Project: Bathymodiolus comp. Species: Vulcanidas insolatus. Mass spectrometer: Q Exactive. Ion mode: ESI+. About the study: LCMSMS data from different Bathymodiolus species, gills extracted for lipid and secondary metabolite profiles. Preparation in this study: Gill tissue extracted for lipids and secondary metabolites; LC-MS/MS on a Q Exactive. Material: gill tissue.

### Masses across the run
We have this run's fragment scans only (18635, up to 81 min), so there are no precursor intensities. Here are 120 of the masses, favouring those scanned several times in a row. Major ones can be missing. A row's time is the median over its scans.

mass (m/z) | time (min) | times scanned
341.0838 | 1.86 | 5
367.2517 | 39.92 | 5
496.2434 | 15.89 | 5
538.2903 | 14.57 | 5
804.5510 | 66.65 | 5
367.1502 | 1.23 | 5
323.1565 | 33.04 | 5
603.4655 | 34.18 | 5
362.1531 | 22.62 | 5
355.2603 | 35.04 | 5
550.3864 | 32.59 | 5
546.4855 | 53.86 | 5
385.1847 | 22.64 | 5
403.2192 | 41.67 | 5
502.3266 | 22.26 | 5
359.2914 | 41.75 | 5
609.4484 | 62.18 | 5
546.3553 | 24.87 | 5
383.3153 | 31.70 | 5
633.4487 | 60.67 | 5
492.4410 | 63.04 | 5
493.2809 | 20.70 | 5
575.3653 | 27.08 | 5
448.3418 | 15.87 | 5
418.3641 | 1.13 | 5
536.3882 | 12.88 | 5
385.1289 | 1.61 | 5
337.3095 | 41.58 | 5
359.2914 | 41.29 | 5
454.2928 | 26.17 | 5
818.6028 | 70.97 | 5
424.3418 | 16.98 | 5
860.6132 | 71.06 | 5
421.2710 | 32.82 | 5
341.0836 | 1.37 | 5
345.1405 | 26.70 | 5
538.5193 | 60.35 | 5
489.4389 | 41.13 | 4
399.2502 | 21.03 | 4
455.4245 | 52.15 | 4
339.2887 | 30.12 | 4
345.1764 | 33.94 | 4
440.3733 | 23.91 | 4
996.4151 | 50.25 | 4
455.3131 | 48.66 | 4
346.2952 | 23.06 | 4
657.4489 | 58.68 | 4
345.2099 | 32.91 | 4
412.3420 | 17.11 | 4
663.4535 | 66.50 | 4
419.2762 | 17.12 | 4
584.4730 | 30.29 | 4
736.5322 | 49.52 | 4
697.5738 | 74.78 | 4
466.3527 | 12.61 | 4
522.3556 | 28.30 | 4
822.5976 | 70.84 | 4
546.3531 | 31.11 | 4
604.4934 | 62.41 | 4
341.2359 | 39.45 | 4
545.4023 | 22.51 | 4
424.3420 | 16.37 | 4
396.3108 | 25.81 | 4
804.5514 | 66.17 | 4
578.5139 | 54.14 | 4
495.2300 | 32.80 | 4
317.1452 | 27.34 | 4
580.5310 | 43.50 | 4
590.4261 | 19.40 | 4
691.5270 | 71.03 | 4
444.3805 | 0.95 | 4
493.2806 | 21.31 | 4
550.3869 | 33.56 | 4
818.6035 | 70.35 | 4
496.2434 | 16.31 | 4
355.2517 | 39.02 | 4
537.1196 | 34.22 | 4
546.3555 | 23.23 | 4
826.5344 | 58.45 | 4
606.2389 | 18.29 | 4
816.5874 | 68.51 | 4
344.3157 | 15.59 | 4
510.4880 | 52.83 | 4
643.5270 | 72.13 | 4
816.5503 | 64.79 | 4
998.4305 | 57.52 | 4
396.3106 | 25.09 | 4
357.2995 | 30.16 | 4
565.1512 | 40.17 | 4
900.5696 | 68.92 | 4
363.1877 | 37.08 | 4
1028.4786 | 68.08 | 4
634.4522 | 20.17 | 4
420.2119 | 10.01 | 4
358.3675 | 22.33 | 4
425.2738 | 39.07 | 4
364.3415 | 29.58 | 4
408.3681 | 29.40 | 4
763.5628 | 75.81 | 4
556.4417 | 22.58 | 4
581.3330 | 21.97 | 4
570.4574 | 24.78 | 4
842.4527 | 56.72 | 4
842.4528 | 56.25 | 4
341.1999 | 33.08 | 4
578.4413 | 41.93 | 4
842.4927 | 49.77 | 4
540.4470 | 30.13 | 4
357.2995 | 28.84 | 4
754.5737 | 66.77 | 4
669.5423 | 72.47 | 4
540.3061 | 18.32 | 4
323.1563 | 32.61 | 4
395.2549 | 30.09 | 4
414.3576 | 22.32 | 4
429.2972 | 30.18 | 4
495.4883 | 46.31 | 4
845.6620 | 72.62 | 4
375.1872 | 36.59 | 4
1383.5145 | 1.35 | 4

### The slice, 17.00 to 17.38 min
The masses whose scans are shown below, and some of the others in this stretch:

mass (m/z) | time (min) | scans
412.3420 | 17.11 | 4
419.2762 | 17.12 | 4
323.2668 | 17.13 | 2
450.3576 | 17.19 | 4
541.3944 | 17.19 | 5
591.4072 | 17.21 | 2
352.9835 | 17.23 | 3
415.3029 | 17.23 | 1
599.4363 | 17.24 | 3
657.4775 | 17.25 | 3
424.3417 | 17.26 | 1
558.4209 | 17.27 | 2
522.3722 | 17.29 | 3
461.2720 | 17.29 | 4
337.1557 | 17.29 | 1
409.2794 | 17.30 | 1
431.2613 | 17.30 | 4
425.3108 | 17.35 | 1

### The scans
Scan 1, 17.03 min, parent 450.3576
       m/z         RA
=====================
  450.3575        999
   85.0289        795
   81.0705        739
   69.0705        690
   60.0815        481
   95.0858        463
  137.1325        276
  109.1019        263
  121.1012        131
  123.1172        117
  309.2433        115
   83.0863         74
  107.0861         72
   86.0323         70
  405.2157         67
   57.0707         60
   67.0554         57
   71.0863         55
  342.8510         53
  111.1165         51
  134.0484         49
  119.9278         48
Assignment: Ion formula C27H48NO4+; adduct and structure open. Estimated probability 0.99.
Peak assignments:
  450.3575 = precursor
  309.2433 = C19H33O3+
  137.1325 = C10H17+
  123.1172 = C9H15+
  121.1012 = C9H13+
  111.1165 = C8H15+
  109.1019 = C8H13+
  107.0861 = C8H11+
  95.0858 = C7H11+
  85.0289 = C4H5O2+
  83.0863 = C6H11+
  81.0705 = C6H9+
  71.0863 = C5H11+
  69.0705 = C5H9+
  67.0554 = C5H7+
  60.0815 = C3H10N+
  57.0707 = C4H9+

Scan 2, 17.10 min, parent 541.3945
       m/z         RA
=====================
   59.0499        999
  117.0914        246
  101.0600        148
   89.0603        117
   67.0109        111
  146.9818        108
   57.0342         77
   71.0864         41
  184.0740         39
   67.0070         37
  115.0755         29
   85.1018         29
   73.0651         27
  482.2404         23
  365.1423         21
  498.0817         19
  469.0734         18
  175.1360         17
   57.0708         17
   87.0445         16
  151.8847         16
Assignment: [M+H]+ of C27H56O10; best candidate, uncertain: PPG (9), CC(O)COC(C)COC(C)COC(C)COC(C)COC(C)COC(C)COC(C)COC(C)CO. Estimated probability 0.69. Class: Organooxygen compounds.
Structure candidates for C27H56O10 [M+H]+, most likely first:
  PPG (9), CC(O)COC(C)COC(C)COC(C)COC(C)COC(C)COC(C)COC(C)COC(C)CO (0.69)
  other (0.31)
Peak assignments:
  117.0914 = C6H13O2+
  101.0600 = C5H9O2+
  89.0603 = C4H9O2+
  71.0864 = C5H11+
  59.0499 = C3H7O+
  57.0342 = C3H5O+

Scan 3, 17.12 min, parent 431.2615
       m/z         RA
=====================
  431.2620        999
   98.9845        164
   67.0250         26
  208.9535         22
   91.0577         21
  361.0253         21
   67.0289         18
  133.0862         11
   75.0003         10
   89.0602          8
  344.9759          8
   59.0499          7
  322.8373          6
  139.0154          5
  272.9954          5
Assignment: Ion formula probably C20H40NaO8+. Another ion of the same compound would help confirm this. Estimated probability 0.81.
Peak assignments:
  431.2620 = precursor
  133.0862 = C6H13O3+
  89.0602 = C4H9O2+
  59.0499 = C3H7O+

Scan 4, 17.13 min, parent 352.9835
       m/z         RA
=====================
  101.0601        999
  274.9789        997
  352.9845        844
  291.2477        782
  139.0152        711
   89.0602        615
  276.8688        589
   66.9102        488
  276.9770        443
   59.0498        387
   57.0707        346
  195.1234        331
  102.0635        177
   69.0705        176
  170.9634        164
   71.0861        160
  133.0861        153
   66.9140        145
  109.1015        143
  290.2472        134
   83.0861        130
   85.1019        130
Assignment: Small ions: 133.0861 C6H13O3+, 109.1015 C8H13+, 101.0601 C5H9O2+, 89.0602 C4H9O2+, 85.1019 C6H13+, 83.0861 C6H11+, 71.0861 C5H11+, 69.0705 C5H9+, 59.0498 C3H7O+. Often a marker: 133.0861 (polyethylene glycol unit), 89.0602 (polyethylene glycol unit); isomers are possible.

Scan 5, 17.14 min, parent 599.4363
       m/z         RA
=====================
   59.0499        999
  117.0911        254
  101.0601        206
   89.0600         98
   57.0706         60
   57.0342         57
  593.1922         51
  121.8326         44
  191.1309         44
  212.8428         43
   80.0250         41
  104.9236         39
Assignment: [M+H]+ of C30H62O11; a weak lead is CC(O)COC(C)COC(C)COC(C)COC(C)COCC(C)OCC(C)OCC(C)OCC(C)OCC(C)O or something close to it. Estimated probability 0.52.
Peak assignments:
  117.0911 = C6H13O2+
  101.0601 = C5H9O2+
  89.0600 = C4H9O2+
  59.0499 = C3H7O+
  57.0706 = C4H9+
  57.0342 = C3H5O+

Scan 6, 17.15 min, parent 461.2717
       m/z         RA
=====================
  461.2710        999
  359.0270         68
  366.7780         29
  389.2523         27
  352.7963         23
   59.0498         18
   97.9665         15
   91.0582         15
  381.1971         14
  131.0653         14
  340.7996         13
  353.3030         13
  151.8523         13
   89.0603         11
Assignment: Likely siloxane background ion. Estimated probability 0.95.

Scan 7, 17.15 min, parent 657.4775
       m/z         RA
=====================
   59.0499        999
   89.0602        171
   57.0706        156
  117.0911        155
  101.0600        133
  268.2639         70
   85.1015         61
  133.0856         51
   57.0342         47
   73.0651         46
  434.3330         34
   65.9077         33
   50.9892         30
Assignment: [M+H]+ of C33H68O12; best candidate, uncertain: PPG (11), CC(O)COC(C)COC(C)COC(C)COC(C)COC(C)COC(C)COC(C)COC(C)COC(C)COC(C)CO. Estimated probability 0.68. Class: Organooxygen compounds.
Structure candidates for C33H68O12 [M+H]+, most likely first:
  PPG (11), CC(O)COC(C)COC(C)COC(C)COC(C)COC(C)COC(C)COC(C)COC(C)COC(C)COC(C)CO (0.68)
  other (0.32)
Peak assignments:
  133.0856 = C6H13O3+
  117.0911 = C6H13O2+
  101.0600 = C5H9O2+
  89.0602 = C4H9O2+
  85.1015 = C6H13+
  73.0651 = C4H9O+
  59.0499 = C3H7O+
  57.0706 = C4H9+
  57.0342 = C3H5O+

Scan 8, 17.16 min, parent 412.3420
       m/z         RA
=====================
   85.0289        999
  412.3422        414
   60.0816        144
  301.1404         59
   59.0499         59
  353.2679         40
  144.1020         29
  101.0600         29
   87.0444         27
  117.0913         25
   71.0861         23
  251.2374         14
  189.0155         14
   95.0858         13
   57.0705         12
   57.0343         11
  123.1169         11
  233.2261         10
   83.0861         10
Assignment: acylcarnitine; CAR 17:1; C24H45NO4; [M+H]+.
Peak assignments:
  412.3422 = precursor
  85.0289 = C4H5O2+
  60.0816 = C3H10N+
  59.0499 = C3H7O+

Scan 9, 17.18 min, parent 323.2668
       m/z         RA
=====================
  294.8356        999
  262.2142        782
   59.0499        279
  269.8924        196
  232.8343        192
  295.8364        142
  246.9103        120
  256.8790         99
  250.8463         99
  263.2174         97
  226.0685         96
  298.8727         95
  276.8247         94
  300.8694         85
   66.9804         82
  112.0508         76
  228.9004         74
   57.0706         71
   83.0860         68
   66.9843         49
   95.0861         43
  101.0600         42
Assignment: Small ions: 112.0508 C4H6N3O+, 83.0860 C6H11+, 59.0499 C3H7O+.

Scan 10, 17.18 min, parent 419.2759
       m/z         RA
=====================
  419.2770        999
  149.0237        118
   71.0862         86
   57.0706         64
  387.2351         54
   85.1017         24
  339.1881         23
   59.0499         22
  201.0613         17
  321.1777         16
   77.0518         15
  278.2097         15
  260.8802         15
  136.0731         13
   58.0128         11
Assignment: Small ions: 85.1017 C6H13+, 71.0862 C5H11+.

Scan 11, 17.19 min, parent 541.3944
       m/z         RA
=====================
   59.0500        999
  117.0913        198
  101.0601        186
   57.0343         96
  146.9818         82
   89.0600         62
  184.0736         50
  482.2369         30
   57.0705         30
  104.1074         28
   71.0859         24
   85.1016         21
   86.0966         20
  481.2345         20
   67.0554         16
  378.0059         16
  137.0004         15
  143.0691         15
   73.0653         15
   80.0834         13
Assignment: [M+H]+ of C27H56O10; probably PPG (9), CC(O)COC(C)COC(C)COC(C)COC(C)COC(C)COC(C)COC(C)COC(C)CO or a near isomer. Estimated probability 0.79.
Structure candidates for C27H56O10 [M+H]+, most likely first:
  PPG (9), CC(O)COC(C)COC(C)COC(C)COC(C)COC(C)COC(C)COC(C)COC(C)CO (0.45)
  other (0.55)
Peak assignments:
  117.0913 = C6H13O2+
  101.0601 = C5H9O2+
  89.0600 = C4H9O2+
  59.0500 = C3H7O+
  57.0343 = C3H5O+

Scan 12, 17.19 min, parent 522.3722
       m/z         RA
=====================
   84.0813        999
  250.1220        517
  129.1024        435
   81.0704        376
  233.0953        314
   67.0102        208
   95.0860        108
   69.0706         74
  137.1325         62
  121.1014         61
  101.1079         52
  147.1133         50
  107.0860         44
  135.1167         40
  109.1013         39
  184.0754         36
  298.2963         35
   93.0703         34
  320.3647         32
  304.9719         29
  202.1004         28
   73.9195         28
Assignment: Likely formula C29H51N3O3S ([M+H]+, ion C29H52N3O3S+). Estimated probability 0.89.
Structure candidates for C29H51N3O3S [M+H]+, most likely first:
  CC(C)=CCCC(C)=CCCC(C)=CCCC(C)=CCSCC(NC(=O)C(N)CCCCN)C(=O)O (in silico) (0.22)
  other (0.78)
Peak assignments:
  250.1220 = C9H20N3O3S+
  147.1133 = C6H15N2O2+
  137.1325 = C10H17+
  129.1024 = C6H13N2O+
  121.1014 = C9H13+
  107.0860 = C8H11+
  101.1079 = C5H13N2+
  95.0860 = C7H11+
  84.0813 = C5H10N+
  81.0704 = C6H9+
  69.0706 = C5H9+

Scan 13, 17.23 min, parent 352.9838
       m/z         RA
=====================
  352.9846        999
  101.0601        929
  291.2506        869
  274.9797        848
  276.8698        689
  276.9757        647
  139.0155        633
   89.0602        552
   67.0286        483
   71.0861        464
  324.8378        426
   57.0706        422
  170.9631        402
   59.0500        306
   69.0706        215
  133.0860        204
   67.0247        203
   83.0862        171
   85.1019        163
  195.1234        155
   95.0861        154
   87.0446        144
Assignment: Small ions: 133.0860 C6H13O3+, 101.0601 C5H9O2+, 95.0861 C7H11+, 89.0602 C4H9O2+, 87.0446 C4H7O2+, 85.1019 C6H13+, 83.0862 C6H11+, 71.0861 C5H11+, 69.0706 C5H9+. Often a marker: 133.0860 (polyethylene glycol unit), 89.0602 (polyethylene glycol unit); isomers are possible.

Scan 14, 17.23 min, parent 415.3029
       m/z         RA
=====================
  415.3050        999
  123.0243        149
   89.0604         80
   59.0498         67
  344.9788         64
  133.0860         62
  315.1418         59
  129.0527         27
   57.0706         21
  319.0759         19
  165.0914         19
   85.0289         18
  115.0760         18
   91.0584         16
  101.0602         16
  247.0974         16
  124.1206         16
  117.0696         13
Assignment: Small ions: 133.0860 C6H13O3+, 115.0760 C6H11O2+, 101.0602 C5H9O2+, 89.0604 C4H9O2+, 85.0289 C4H5O2+, 59.0498 C3H7O+. Often a marker: 133.0860 (polyethylene glycol unit), 89.0604 (polyethylene glycol unit); isomers are possible.

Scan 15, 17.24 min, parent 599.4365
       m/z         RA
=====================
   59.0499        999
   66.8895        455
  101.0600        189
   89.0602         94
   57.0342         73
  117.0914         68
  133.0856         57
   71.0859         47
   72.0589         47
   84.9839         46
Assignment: [M+H]+ of C30H62O11; a weak lead is CC(O)COC(C)COC(C)COC(C)COC(C)COCC(C)OCC(C)OCC(C)OCC(C)OCC(C)O or something close to it. Estimated probability 0.52.
Peak assignments:
  133.0856 = C6H13O3+
  117.0914 = C6H13O2+
  101.0600 = C5H9O2+
  89.0602 = C4H9O2+
  71.0859 = C5H11+
  59.0499 = C3H7O+
  57.0342 = C3H5O+

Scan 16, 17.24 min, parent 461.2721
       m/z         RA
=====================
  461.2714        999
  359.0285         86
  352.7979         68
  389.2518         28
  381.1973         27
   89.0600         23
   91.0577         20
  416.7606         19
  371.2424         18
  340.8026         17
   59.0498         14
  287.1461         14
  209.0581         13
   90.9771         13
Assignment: Ion formula probably C21H42NaO9+. This scan alone may not settle the call.

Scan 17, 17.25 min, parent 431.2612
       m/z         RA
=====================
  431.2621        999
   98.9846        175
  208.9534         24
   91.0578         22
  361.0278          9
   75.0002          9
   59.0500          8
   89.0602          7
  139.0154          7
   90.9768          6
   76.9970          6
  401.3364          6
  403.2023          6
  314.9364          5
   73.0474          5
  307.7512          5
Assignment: Ion formula probably C20H40NaO8+. Another ion of the same compound would help confirm this. Estimated probability 0.81.
Peak assignments:
  431.2621 = precursor
  89.0602 = C4H9O2+
  59.0500 = C3H7O+

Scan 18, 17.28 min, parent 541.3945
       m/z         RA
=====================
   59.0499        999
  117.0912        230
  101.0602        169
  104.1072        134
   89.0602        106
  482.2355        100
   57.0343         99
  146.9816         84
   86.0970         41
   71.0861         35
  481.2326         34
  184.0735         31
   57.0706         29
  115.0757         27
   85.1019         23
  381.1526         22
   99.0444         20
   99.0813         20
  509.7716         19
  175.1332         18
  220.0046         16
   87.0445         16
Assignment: [M+H]+ of C27H56O10; best candidate, uncertain: PPG (9), CC(O)COC(C)COC(C)COC(C)COC(C)COC(C)COC(C)COC(C)COC(C)CO. Estimated probability 0.69.
Structure candidates for C27H56O10 [M+H]+, most likely first:
  PPG (9), CC(O)COC(C)COC(C)COC(C)COC(C)COC(C)COC(C)COC(C)COC(C)CO (0.69)
  other (0.31)
Peak assignments:
  117.0912 = C6H13O2+
  101.0602 = C5H9O2+
  89.0602 = C4H9O2+
  59.0499 = C3H7O+
  57.0343 = C3H5O+

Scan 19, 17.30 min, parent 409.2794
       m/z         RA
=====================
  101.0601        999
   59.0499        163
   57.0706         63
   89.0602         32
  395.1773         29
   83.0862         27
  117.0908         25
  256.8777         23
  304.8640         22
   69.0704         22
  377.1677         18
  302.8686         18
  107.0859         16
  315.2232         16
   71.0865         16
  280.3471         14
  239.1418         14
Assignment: Likely formula C20H40O8 ([M+H]+, ion C20H41O8+). Estimated probability 0.74.
Structure candidates for C20H40O8 [M+H]+, most likely first:
  CC(=O)OCC(C)OCC(C)OCC(C)OCC(C)OCC(C)OCC(C)O (in silico) (0.05)
  CC(=O)OC(C)COC(C)COC(C)COC(C)COC(C)COC(C)CO (in silico) (0.05)
  other (0.90)
Peak assignments:
  101.0601 = C5H9O2+
  59.0499 = C3H7O+
  57.0706 = C4H9+

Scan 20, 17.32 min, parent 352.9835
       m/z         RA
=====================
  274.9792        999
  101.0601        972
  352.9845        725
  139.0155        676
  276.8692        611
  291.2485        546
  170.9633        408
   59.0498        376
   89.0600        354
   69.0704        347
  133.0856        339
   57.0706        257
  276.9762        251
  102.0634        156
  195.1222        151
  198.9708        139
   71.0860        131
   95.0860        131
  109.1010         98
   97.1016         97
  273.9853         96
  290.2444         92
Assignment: Small ions: 109.1010 C8H13+, 101.0601 C5H9O2+, 97.1016 C7H13+, 95.0860 C7H11+, 89.0600 C4H9O2+, 71.0860 C5H11+, 69.0704 C5H9+, 59.0498 C3H7O+. Often a marker: 89.0600 (polyethylene glycol unit); isomers are possible.

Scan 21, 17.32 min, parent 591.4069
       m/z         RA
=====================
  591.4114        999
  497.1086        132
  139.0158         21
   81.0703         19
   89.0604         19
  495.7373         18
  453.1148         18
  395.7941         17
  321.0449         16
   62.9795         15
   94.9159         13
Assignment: Small ions: 89.0604 C4H9O2+, 81.0703 C6H9+.

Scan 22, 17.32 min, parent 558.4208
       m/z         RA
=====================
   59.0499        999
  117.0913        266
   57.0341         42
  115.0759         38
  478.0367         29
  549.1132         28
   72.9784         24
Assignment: PPG (9), CC(O)COC(C)COC(C)COC(C)COC(C)COC(C)COC(C)COC(C)COC(C)CO or a close isomer (C27H56O10, [M+NH4]+). Estimated probability 0.93.
Structure candidates for C27H56O10 [M+NH4]+, most likely first:
  PPG (9), CC(O)COC(C)COC(C)COC(C)COC(C)COC(C)COC(C)COC(C)COC(C)CO (0.49)
  other (0.51)
Peak assignments:
  117.0913 = C6H13O2+
  59.0499 = C3H7O+
  57.0341 = C3H5O+

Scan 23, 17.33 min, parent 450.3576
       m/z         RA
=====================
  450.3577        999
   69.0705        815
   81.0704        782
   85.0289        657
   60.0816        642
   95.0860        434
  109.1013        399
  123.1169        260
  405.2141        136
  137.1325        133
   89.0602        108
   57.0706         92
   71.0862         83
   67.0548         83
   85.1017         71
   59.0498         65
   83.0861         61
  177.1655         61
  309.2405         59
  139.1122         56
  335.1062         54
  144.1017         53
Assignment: Ion formula C27H48NO4+; adduct and structure open. Estimated probability 0.99.
Peak assignments:
  450.3577 = precursor
  144.1017 = C7H14NO2+
  139.1122 = C9H15O+
  137.1325 = C10H17+
  123.1169 = C9H15+
  109.1013 = C8H13+
  95.0860 = C7H11+
  85.1017 = C6H13+
  85.0289 = C4H5O2+
  83.0861 = C6H11+
  81.0704 = C6H9+
  71.0862 = C5H11+
  69.0705 = C5H9+
  67.0548 = C5H7+
  60.0816 = C3H10N+
  59.0498 = C3H7O+
  57.0706 = C4H9+

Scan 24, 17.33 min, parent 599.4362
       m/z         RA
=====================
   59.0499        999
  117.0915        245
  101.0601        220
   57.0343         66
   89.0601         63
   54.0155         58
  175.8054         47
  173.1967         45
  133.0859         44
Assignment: [M+H]+ of C30H62O11; a weak lead is CC(O)COC(C)COC(C)COC(C)COC(C)COCC(C)OCC(C)OCC(C)OCC(C)OCC(C)O or something close to it. Estimated probability 0.52.
Peak assignments:
  133.0859 = C6H13O3+
  117.0915 = C6H13O2+
  101.0601 = C5H9O2+
  89.0601 = C4H9O2+
  59.0499 = C3H7O+
  57.0343 = C3H5O+

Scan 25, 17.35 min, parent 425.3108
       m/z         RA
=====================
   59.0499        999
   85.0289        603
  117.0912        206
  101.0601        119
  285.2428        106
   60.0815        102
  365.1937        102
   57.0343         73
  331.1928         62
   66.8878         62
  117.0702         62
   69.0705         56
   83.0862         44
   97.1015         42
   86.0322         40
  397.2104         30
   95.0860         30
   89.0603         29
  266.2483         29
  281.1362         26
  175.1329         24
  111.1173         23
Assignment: PPG (7), CC(O)COC(C)COC(C)COC(C)COC(C)COC(C)COC(C)CO or a close isomer (C21H44O8, [M+H]+). Estimated probability 0.92.
Structure candidates for C21H44O8 [M+H]+, most likely first:
  PPG (7), CC(O)COC(C)COC(C)COC(C)COC(C)COC(C)COC(C)CO (0.33)
  CC(O)COCC(C)OCC(C)OCC(C)OCC(C)OCC(C)OCC(C)O (0.03)
  other (0.64)
Peak assignments:
  117.0912 = C6H13O2+
  117.0702 = C9H9+
  101.0601 = C5H9O2+
  97.1015 = C7H13+
  85.0289 = C4H5O2+
  83.0862 = C6H11+
  69.0705 = C5H9+
  59.0499 = C3H7O+
  57.0343 = C3H5O+

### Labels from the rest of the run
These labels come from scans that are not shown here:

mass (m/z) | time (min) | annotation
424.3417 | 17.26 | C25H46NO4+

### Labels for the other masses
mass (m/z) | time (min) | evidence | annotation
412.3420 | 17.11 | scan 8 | CAR 17:1, C24H45NO4 [M+H]+
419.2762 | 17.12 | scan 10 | unknown
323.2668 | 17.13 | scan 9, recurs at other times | unknown (perhaps background, or a peak's tail)
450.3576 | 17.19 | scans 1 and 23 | C27H48NO4+
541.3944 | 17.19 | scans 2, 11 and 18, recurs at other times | likely PPG (9) or an isomer, C27H56O10 [M+H]+, usually a lab contaminant (perhaps background, or a peak's tail)
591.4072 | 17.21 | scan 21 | unknown
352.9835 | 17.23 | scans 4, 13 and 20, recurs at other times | unknown (perhaps background, or a peak's tail)
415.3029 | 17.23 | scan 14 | unknown
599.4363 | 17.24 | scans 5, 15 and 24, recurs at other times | tentatively CC(O)COC(C)COC(C)COC(C)COC(C)COCC(C)OCC(C)OCC(C)OCC(C)OCC(C)O or an isomer, C30H62O11 [M+H]+, usually a lab contaminant (perhaps background, or a peak's tail)
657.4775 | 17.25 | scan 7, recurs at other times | tentatively PPG (11), C33H68O12 [M+H]+, usually a lab contaminant (perhaps background, or a peak's tail)
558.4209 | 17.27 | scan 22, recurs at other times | PPG (9) or an isomer, C27H56O10 [M+NH4]+, usually a lab contaminant (perhaps background, or a peak's tail)
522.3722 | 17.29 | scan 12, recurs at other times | probably C29H51N3O3S [M+H]+ (perhaps background, or a peak's tail)
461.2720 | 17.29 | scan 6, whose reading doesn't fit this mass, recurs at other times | unknown (perhaps background, or a peak's tail)
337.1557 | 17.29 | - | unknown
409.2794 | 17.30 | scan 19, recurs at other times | probably C20H40O8 [M+H]+ (perhaps background, or a peak's tail)
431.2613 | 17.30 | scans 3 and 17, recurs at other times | tentatively C20H40NaO8+ (perhaps background, or a peak's tail)
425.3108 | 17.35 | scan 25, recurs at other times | PPG (7) or an isomer, C21H44O8 [M+H]+, usually a lab contaminant (perhaps background, or a peak's tail)